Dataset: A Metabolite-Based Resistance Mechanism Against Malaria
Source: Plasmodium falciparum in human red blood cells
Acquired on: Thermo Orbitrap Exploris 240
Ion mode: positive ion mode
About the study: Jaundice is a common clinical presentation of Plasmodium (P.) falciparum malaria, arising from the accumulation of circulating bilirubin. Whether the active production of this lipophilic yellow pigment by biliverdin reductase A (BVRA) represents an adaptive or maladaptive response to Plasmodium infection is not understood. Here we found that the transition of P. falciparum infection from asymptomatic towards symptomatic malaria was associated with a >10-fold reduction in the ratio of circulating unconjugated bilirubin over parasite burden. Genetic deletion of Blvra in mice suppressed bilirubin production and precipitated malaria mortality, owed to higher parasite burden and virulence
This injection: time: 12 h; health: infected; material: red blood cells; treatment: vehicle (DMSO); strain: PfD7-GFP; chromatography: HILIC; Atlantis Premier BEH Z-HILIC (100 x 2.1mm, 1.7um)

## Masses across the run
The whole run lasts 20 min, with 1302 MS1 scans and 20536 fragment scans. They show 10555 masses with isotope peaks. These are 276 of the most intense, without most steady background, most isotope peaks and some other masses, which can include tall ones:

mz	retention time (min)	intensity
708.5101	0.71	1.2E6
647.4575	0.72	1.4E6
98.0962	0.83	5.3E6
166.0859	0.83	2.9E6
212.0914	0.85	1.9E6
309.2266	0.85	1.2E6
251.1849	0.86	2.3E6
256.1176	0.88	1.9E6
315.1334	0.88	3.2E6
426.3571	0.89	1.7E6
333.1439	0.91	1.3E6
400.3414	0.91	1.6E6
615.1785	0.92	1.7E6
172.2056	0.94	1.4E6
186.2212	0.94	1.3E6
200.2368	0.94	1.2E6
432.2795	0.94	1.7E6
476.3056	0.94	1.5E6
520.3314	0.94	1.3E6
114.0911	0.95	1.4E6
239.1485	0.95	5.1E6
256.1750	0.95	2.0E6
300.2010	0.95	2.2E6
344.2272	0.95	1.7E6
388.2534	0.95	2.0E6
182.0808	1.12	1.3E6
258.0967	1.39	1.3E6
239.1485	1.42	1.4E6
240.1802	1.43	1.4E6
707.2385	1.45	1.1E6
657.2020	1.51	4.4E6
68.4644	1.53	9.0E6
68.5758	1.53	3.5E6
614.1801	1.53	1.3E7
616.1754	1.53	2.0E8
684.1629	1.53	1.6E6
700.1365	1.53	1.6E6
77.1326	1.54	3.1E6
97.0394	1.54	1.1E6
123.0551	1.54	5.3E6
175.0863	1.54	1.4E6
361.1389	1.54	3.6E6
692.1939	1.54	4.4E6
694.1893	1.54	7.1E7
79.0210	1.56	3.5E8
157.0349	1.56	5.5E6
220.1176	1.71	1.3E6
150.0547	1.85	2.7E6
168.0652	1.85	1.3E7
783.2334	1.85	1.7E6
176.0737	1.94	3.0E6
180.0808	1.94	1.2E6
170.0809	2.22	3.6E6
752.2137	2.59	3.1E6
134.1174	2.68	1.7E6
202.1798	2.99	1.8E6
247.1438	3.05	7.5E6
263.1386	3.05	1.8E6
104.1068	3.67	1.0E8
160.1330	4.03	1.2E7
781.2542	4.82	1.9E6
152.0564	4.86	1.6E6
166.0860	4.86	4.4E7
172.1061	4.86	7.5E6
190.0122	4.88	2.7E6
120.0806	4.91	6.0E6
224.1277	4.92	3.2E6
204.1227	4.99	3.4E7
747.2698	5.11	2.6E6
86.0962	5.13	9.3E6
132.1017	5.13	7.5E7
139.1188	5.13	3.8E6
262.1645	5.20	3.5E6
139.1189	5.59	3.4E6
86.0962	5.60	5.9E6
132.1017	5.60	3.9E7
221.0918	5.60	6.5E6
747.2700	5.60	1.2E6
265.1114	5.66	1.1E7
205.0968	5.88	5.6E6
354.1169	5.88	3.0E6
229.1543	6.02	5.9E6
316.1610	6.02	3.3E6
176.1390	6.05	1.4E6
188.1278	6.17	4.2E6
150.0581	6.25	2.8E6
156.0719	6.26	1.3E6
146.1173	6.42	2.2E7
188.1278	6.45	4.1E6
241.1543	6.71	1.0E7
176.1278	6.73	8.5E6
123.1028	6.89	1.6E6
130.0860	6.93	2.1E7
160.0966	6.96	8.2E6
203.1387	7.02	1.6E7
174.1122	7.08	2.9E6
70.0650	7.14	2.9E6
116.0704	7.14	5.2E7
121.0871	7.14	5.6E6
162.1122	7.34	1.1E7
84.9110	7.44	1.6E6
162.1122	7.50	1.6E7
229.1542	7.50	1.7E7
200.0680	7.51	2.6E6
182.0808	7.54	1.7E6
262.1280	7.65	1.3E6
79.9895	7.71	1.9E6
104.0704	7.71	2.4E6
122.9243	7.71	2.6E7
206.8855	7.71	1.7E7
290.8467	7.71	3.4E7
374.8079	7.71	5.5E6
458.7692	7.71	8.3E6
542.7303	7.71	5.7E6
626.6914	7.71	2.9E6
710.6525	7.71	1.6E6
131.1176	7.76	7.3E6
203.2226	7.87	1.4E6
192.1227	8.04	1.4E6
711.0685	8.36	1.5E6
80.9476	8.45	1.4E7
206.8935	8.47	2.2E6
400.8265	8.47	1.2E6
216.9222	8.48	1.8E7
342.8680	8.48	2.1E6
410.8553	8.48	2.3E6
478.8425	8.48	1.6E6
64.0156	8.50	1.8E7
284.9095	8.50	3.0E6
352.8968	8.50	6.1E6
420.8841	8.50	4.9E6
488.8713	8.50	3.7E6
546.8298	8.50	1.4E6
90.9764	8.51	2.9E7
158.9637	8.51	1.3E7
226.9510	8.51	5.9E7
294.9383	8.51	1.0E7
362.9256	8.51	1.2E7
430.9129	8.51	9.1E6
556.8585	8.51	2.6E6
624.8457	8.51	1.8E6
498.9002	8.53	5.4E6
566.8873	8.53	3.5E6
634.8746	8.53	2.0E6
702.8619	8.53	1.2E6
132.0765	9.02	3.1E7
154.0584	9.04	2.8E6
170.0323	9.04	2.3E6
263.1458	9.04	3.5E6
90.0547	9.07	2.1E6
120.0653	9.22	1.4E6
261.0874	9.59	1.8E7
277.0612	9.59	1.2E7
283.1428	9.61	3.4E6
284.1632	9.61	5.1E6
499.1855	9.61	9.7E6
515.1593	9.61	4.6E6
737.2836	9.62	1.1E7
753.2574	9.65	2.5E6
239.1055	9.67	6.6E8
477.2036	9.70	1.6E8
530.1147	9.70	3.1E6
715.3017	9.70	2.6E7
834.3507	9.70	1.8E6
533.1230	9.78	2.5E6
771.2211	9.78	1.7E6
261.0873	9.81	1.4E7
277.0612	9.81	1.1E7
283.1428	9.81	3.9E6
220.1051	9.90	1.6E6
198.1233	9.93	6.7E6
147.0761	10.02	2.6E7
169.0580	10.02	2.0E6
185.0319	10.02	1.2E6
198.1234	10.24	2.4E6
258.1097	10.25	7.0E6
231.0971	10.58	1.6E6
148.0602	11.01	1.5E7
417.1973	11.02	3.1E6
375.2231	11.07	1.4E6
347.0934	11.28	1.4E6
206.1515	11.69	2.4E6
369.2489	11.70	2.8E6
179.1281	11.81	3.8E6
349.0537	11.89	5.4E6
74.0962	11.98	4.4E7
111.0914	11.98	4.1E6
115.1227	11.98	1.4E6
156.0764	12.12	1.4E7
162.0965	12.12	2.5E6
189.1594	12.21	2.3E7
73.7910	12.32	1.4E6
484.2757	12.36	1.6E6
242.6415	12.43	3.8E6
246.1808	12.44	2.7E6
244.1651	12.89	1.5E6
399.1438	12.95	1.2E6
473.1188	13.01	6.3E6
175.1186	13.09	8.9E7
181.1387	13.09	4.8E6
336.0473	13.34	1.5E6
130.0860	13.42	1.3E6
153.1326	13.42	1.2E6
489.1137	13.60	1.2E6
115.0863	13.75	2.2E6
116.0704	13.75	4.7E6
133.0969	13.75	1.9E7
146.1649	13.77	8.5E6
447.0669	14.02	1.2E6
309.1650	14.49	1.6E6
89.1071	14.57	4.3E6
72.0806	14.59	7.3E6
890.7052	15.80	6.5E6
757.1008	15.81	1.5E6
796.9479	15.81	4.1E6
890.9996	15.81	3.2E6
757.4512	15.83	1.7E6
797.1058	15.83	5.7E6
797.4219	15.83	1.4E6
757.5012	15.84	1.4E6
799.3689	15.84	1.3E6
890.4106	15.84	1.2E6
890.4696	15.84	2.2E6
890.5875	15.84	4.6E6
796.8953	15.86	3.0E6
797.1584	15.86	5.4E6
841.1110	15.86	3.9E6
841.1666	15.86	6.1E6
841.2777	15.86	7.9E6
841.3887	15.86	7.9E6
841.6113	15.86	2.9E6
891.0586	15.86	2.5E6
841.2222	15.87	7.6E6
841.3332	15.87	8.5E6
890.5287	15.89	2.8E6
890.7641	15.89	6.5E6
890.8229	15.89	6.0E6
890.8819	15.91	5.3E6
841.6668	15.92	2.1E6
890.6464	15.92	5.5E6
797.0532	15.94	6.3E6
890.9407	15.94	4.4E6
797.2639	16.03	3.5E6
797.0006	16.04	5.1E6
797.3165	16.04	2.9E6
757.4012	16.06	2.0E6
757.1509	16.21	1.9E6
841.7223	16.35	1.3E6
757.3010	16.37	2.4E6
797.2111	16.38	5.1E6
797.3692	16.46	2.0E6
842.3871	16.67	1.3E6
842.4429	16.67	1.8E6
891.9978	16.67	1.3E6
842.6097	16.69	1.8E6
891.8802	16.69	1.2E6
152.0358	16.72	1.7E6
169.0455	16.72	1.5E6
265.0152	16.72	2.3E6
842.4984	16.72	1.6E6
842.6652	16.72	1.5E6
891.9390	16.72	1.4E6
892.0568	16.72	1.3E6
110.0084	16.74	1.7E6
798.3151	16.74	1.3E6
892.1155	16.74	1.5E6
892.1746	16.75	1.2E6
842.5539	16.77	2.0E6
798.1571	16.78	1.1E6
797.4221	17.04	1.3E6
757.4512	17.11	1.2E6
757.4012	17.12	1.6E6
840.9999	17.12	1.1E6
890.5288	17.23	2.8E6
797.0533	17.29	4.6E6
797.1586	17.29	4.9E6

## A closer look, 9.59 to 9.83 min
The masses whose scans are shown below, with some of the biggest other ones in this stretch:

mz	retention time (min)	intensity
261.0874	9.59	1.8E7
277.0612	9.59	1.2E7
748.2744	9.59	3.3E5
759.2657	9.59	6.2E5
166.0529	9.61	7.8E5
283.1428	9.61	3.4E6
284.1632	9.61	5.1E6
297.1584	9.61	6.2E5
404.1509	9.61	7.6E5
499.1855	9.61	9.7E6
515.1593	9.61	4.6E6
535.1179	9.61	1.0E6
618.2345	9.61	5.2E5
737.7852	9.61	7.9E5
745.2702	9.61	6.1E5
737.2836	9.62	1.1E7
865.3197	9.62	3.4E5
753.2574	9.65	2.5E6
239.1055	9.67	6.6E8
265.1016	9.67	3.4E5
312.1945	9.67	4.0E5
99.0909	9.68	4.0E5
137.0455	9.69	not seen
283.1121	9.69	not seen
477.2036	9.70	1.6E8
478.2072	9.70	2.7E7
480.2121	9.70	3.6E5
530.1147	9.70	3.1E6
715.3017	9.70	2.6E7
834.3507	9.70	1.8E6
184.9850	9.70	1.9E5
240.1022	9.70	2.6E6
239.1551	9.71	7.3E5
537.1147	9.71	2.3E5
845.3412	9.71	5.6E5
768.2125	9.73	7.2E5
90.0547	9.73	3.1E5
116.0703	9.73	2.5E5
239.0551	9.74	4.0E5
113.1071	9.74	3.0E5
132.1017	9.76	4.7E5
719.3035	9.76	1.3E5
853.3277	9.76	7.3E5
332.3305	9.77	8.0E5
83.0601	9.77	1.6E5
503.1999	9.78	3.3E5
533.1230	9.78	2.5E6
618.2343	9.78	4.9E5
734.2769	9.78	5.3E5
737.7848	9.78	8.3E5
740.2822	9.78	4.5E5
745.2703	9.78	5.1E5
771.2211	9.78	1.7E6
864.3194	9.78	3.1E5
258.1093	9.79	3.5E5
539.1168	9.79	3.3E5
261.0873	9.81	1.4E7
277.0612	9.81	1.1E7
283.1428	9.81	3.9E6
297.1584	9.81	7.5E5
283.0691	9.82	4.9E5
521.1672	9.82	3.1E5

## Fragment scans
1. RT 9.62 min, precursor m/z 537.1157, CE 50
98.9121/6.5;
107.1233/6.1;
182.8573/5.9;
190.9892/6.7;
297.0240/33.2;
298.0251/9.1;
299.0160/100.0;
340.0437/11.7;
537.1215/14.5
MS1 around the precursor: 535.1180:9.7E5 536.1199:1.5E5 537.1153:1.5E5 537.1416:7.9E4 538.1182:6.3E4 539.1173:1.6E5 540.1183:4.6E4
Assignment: Formula: undetermined. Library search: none.

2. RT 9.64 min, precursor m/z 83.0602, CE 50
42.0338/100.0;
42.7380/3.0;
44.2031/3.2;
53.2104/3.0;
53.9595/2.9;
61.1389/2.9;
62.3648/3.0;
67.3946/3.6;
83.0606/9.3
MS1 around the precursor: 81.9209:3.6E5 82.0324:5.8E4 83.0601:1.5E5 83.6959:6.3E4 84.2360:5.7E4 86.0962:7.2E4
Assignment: The ion is C4H7N2+. A better scan would help confirm this.
Fragment ions: 42.0338 C2H4N+ (loss of C2H3N) | 83.0606 C4H7N2+ (precursor)

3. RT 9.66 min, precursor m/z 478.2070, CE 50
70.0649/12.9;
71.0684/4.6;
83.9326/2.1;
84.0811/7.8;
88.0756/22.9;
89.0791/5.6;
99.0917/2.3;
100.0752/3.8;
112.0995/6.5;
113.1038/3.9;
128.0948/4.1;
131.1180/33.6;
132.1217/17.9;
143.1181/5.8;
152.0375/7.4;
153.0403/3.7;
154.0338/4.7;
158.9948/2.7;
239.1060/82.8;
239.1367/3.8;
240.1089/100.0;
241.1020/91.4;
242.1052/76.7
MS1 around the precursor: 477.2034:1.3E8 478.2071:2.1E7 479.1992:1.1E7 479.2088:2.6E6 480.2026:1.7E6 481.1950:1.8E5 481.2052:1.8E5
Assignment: The ion is C16H37N4O8S2+. The selected precursor is its M+1 isotope peak.

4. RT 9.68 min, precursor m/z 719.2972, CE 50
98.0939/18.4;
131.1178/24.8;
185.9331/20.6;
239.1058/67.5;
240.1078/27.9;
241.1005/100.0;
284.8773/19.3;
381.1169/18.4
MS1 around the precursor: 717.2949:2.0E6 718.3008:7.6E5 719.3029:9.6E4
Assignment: By mass alone: 131.1178 C6H15N2O+. Tentative formulas, best first: C30H47N4O16+, score 0.21. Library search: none.

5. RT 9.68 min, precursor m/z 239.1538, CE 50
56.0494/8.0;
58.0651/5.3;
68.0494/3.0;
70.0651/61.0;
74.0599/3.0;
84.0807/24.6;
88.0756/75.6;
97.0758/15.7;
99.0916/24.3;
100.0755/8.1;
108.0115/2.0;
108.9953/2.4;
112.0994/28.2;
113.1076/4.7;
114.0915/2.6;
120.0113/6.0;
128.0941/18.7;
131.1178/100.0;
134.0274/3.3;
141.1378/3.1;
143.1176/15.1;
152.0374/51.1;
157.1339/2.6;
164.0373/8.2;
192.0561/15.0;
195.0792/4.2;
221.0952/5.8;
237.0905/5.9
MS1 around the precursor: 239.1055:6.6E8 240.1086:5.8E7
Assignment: By mass alone: 131.1178 C6H15N2O+, 88.0756 C4H10NO+, 84.0807 C5H10N+, 70.0651 C4H8N+, 58.0651 C3H8N+, 56.0494 C3H6N+. Formula: undetermined. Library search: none. The spectrum may be mixed.

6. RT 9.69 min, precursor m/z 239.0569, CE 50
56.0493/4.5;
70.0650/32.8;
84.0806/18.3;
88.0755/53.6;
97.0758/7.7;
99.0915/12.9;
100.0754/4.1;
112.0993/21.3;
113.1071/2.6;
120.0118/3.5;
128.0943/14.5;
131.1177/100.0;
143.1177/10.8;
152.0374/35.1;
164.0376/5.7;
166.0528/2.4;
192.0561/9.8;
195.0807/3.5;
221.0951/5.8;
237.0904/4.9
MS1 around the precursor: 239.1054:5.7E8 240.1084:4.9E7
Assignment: By mass alone: 97.0758 C5H9N2+, 84.0806 C5H10N+, 70.0650 C4H8N+. Formula: undetermined. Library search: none. The spectrum may be mixed.

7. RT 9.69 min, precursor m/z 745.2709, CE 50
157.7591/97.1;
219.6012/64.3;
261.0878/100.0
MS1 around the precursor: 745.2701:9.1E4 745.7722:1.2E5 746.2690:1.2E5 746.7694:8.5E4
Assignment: Reads as multiply charged ion. This ion alone may not settle the call.

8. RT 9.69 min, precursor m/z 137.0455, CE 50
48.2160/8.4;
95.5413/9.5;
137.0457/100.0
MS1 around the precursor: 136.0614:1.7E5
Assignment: Best ion formula, uncertain: C5H5N4O+. A better scan would help confirm this.

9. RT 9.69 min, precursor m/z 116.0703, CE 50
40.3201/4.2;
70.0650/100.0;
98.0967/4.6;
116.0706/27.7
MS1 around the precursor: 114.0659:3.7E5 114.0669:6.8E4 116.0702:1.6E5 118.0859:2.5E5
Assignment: Likely Proline, O=C(O)C1CCCN1 or a close isomer (C5H9NO2, [M+H]+).
Fragment ions: 70.0650 C4H8N+ (loss of CH2O2) | 116.0706 C5H10NO2+ (precursor)
Candidates for C5H9NO2 [M+H]+, with the chance of each: Proline, O=C(O)C1CCCN1, p=0.40 | none of these, p=0.60

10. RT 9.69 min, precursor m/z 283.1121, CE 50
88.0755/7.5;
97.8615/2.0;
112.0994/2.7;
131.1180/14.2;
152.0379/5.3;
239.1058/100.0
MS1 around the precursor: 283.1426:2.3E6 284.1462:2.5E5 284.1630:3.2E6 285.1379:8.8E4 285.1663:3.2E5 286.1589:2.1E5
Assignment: By mass alone: 131.1180 C6H15N2O+, 88.0755 C4H10NO+. Formula: undetermined. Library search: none.

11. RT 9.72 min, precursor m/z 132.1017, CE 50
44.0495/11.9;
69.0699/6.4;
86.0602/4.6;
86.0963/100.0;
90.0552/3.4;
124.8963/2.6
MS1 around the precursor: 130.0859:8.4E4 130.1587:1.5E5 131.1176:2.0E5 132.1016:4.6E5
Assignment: Likely Leucine, CC(C)CC(N)C(=O)O or a close isomer (C6H13NO2, [M+H]+).
Fragment ions: 44.0495 C2H6N+ (loss of C4H8O2) | 69.0699 C5H9+ (loss of CH5NO2) | 86.0602 C4H8NO+ (loss of C2H6O) | 86.0963 C5H12N+ (loss of CH2O2)

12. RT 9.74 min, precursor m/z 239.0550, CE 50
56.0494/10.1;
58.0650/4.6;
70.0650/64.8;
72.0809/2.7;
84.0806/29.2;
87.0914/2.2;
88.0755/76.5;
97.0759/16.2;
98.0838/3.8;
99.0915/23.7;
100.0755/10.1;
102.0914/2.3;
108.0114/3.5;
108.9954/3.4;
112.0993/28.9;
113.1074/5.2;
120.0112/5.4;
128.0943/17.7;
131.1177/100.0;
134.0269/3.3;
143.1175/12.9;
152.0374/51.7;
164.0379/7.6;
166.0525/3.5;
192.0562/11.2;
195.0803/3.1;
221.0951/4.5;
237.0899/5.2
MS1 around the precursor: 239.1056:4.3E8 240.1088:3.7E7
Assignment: By mass alone: 88.0755 C4H10NO+, 56.0494 C3H6N+. Formula: undetermined. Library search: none. The spectrum may be mixed.

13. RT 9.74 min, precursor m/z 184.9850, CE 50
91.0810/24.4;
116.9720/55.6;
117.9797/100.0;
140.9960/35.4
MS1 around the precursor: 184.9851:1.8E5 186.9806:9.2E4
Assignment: Reads as inorganic or metal-containing ion.

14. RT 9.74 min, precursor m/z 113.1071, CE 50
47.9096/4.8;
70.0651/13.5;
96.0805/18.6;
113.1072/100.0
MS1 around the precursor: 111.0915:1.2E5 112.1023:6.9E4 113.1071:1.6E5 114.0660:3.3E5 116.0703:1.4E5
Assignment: Ion C6H13N2+, likely [M+H]+ of C6H12N2; structure open.
Fragment ions: 70.0651 C4H8N+ (loss of C2H5N) | 96.0805 C6H10N+ (loss of NH3) | 113.1072 C6H13N2+ (precursor)

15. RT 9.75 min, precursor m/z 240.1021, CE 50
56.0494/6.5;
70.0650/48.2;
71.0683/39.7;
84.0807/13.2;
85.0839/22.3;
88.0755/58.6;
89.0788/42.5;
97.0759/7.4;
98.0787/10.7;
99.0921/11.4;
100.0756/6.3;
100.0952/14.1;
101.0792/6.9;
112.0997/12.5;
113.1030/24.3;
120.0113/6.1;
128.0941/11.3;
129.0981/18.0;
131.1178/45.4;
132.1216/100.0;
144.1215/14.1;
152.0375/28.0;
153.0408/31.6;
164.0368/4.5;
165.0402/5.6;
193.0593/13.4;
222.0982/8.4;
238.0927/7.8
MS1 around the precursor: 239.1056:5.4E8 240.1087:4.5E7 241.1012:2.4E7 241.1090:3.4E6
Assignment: By mass alone: 131.1178 C6H15N2O+, 100.0756 C5H10NO+, 97.0759 C5H9N2+, 88.0755 C4H10NO+, 84.0807 C5H10N+, 70.0650 C4H8N+, 56.0494 C3H6N+. Formula: undetermined. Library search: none. The spectrum may be mixed.

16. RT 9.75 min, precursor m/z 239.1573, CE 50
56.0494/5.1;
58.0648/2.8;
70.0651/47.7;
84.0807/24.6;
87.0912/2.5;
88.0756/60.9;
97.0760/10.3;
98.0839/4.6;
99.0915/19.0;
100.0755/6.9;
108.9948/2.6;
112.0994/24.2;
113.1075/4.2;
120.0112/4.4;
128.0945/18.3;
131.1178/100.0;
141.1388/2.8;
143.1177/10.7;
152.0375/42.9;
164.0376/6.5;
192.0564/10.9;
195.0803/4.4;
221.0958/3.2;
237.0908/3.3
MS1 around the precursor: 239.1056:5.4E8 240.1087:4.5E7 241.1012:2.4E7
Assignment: By mass alone: 99.0915 C5H11N2+, 97.0760 C5H9N2+, 84.0807 C5H10N+, 70.0651 C4H8N+, 56.0494 C3H6N+. Formula: undetermined. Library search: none. The spectrum may be mixed.

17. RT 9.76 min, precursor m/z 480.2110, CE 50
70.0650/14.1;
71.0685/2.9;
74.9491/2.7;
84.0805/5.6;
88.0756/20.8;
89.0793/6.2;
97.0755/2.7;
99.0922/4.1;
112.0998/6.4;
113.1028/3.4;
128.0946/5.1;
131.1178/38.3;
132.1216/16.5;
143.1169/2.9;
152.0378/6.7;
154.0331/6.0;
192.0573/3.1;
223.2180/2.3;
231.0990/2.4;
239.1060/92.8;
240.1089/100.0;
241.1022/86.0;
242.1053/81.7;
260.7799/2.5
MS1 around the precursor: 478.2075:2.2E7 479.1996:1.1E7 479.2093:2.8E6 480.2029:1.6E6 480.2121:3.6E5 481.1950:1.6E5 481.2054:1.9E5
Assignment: By mass alone: 131.1178 C6H15N2O+, 88.0756 C4H10NO+, 84.0805 C5H10N+, 70.0650 C4H8N+. Formula: undetermined. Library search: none. The spectrum may be mixed.

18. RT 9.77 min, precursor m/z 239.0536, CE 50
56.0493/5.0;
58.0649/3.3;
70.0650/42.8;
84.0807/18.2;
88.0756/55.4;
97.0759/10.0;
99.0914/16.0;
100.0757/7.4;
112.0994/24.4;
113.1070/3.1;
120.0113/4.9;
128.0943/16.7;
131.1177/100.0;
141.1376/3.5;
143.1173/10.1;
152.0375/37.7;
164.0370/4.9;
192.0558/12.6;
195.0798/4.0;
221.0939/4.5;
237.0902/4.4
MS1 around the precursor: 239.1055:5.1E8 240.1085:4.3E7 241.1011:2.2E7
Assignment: By mass alone: 88.0756 C4H10NO+. Formula: undetermined. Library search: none. The spectrum may be mixed.

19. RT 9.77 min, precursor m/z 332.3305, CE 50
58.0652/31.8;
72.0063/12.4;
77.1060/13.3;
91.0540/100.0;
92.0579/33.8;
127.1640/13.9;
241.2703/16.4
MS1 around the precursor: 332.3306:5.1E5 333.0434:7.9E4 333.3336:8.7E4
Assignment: Likely Benzyl-dimethyl-tetradecylammonium, CCCCCCCCCCCCCC[N+](C)(C)Cc1ccccc1 or a close isomer (C23H42N, [M]+).
Fragment ions: 58.0652 C3H8N+ | 91.0540 C7H7+

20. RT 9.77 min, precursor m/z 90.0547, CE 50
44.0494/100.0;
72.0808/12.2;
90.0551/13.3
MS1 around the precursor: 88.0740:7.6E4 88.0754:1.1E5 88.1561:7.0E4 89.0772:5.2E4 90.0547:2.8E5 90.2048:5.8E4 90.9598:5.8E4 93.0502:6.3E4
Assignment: [M+H]+ of C3H7NO2; best candidate, uncertain: Alanine, CC(N)C(=O)O.
Fragment ions: 44.0494 C2H6N+ (loss of CH2O2) | 90.0551 C3H8NO2+ (precursor)
Candidates for C3H7NO2 [M+H]+, with the chance of each: Alanine, CC(N)C(=O)O, p=0.51 | Sarcosine, CNCC(=O)O, p=0.13 | none of these, p=0.36

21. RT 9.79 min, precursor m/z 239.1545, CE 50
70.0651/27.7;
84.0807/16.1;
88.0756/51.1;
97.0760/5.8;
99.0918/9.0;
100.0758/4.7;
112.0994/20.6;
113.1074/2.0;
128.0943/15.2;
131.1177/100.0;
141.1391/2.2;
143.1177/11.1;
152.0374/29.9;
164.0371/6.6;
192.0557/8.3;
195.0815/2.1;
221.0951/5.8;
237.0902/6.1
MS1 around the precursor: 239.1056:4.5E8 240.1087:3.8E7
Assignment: By mass alone: 131.1177 C6H15N2O+, 88.0756 C4H10NO+. Formula: undetermined. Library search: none. The spectrum may be mixed.

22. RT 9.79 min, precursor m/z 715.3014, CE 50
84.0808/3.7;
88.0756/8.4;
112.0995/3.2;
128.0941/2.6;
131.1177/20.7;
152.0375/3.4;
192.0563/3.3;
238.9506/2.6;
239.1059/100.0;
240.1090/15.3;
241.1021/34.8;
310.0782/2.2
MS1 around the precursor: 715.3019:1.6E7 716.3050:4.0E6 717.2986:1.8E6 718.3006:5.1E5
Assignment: By mass alone: 131.1177 C6H15N2O+, 88.0756 C4H10NO+. Formula: undetermined. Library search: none.

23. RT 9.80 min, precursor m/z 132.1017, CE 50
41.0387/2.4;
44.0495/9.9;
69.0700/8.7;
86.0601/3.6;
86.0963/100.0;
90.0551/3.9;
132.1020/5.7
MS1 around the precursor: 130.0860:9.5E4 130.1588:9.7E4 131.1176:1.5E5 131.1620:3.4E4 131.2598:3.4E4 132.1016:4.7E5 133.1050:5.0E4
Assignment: Likely Leucine, CC(C)CC(N)C(=O)O or a close isomer (C6H13NO2, [M+H]+).
Fragment ions: 44.0495 C2H6N+ (loss of C4H8O2) | 69.0700 C5H9+ (loss of CH5NO2) | 86.0963 C5H12N+ (loss of CH2O2) | 132.1020 C6H14NO2+ (precursor)

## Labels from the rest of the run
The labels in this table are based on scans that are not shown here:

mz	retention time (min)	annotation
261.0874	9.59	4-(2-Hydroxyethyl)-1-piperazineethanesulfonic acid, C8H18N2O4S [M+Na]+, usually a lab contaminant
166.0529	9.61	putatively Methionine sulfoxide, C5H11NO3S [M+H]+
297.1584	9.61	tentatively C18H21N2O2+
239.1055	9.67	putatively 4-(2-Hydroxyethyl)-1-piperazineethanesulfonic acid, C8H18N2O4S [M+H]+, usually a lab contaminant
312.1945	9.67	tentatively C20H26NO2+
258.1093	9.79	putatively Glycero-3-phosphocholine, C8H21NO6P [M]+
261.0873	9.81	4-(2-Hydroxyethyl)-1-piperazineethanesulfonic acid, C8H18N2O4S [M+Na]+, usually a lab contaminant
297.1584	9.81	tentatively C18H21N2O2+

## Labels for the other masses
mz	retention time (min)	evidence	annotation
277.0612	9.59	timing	probably [M+K]+ of the molecule that gives 261.0874 (C8H18N2O4S), usually a lab contaminant
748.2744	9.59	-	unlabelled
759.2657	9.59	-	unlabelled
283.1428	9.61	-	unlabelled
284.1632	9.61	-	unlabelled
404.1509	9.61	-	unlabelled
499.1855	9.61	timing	probably [2M+Na]+ of the molecule that gives 261.0874 (C8H18N2O4S), usually a lab contaminant
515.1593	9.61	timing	probably [2M+K]+ of the molecule that gives 261.0874 (C8H18N2O4S), usually a lab contaminant
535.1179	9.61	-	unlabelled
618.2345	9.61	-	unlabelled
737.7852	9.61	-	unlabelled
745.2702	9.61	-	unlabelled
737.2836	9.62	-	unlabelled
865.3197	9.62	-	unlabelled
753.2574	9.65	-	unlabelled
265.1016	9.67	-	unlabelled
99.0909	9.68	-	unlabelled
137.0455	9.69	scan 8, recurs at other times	tentatively C5H5N4O+ (not in the survey scan, so doubtful) (perhaps background, or a peak's tail)
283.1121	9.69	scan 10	unlabelled
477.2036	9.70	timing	probably [2M+H]+ of the molecule that gives 239.1055 (C8H18N2O4S), usually a lab contaminant
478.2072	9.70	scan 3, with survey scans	probably an isotope peak of 477.2036
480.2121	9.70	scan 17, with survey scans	probably an isotope peak of 477.2036
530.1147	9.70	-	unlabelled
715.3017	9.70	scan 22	unlabelled
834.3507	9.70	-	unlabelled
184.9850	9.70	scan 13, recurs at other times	probably an inorganic or metal-containing ion (perhaps background, or a peak's tail)
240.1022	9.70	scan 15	unlabelled
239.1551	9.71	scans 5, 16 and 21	unlabelled
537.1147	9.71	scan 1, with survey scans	probably an isotope peak of 535.1179
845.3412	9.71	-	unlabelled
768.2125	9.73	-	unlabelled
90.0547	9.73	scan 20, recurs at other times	tentatively Alanine, C3H7NO2 [M+H]+ (perhaps background, or a peak's tail)
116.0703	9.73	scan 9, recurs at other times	likely Proline or an isomer, C5H9NO2 [M+H]+ (perhaps background, or a peak's tail)
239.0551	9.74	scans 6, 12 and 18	unlabelled
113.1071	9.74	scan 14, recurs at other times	probably C6H12N2 [M+H]+ (perhaps background, or a peak's tail)
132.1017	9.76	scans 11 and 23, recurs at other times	likely Leucine or an isomer, C6H13NO2 [M+H]+ (perhaps background, or a peak's tail)
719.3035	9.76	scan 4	unlabelled
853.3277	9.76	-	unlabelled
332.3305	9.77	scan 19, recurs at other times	likely Benzyl-dimethyl-tetradecylammonium or an isomer, C23H42N [M]+, usually a lab contaminant (perhaps background, or a peak's tail)
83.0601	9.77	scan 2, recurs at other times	probably C4H7N2+ (perhaps background, or a peak's tail)
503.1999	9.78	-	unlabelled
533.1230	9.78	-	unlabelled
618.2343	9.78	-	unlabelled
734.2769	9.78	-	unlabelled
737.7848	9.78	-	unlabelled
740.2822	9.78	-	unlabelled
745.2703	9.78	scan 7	probably a multiply charged ion
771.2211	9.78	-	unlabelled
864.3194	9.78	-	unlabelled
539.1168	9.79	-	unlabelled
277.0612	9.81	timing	probably [M+K]+ of the molecule that gives 261.0873 (C8H18N2O4S), usually a lab contaminant
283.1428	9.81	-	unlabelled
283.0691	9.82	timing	probably [M+2Na-H]+ of the molecule that gives 261.0873 (C8H18N2O4S), usually a lab contaminant
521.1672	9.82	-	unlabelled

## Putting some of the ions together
- At 9.59 min, 4 masses probably come from one molecule, 4-(2-Hydroxyethyl)-1-piperazineethanesulfonic acid (C8H18N2O4S), usually a lab contaminant: 261.0874 [M+Na]+, 277.0612 [M+K]+, 499.1855 [2M+Na]+ and 515.1593 [2M+K]+.
- At 9.67 min, 2 masses probably come from one molecule, putatively 4-(2-Hydroxyethyl)-1-piperazineethanesulfonic acid (C8H18N2O4S), usually a lab contaminant: 239.1055 [M+H]+ and 477.2036 [2M+H]+.
- At 9.81 min, 3 masses probably come from one molecule, 4-(2-Hydroxyethyl)-1-piperazineethanesulfonic acid (C8H18N2O4S), usually a lab contaminant: 261.0873 [M+Na]+, 277.0612 [M+K]+ and 283.0691 [M+2Na-H]+.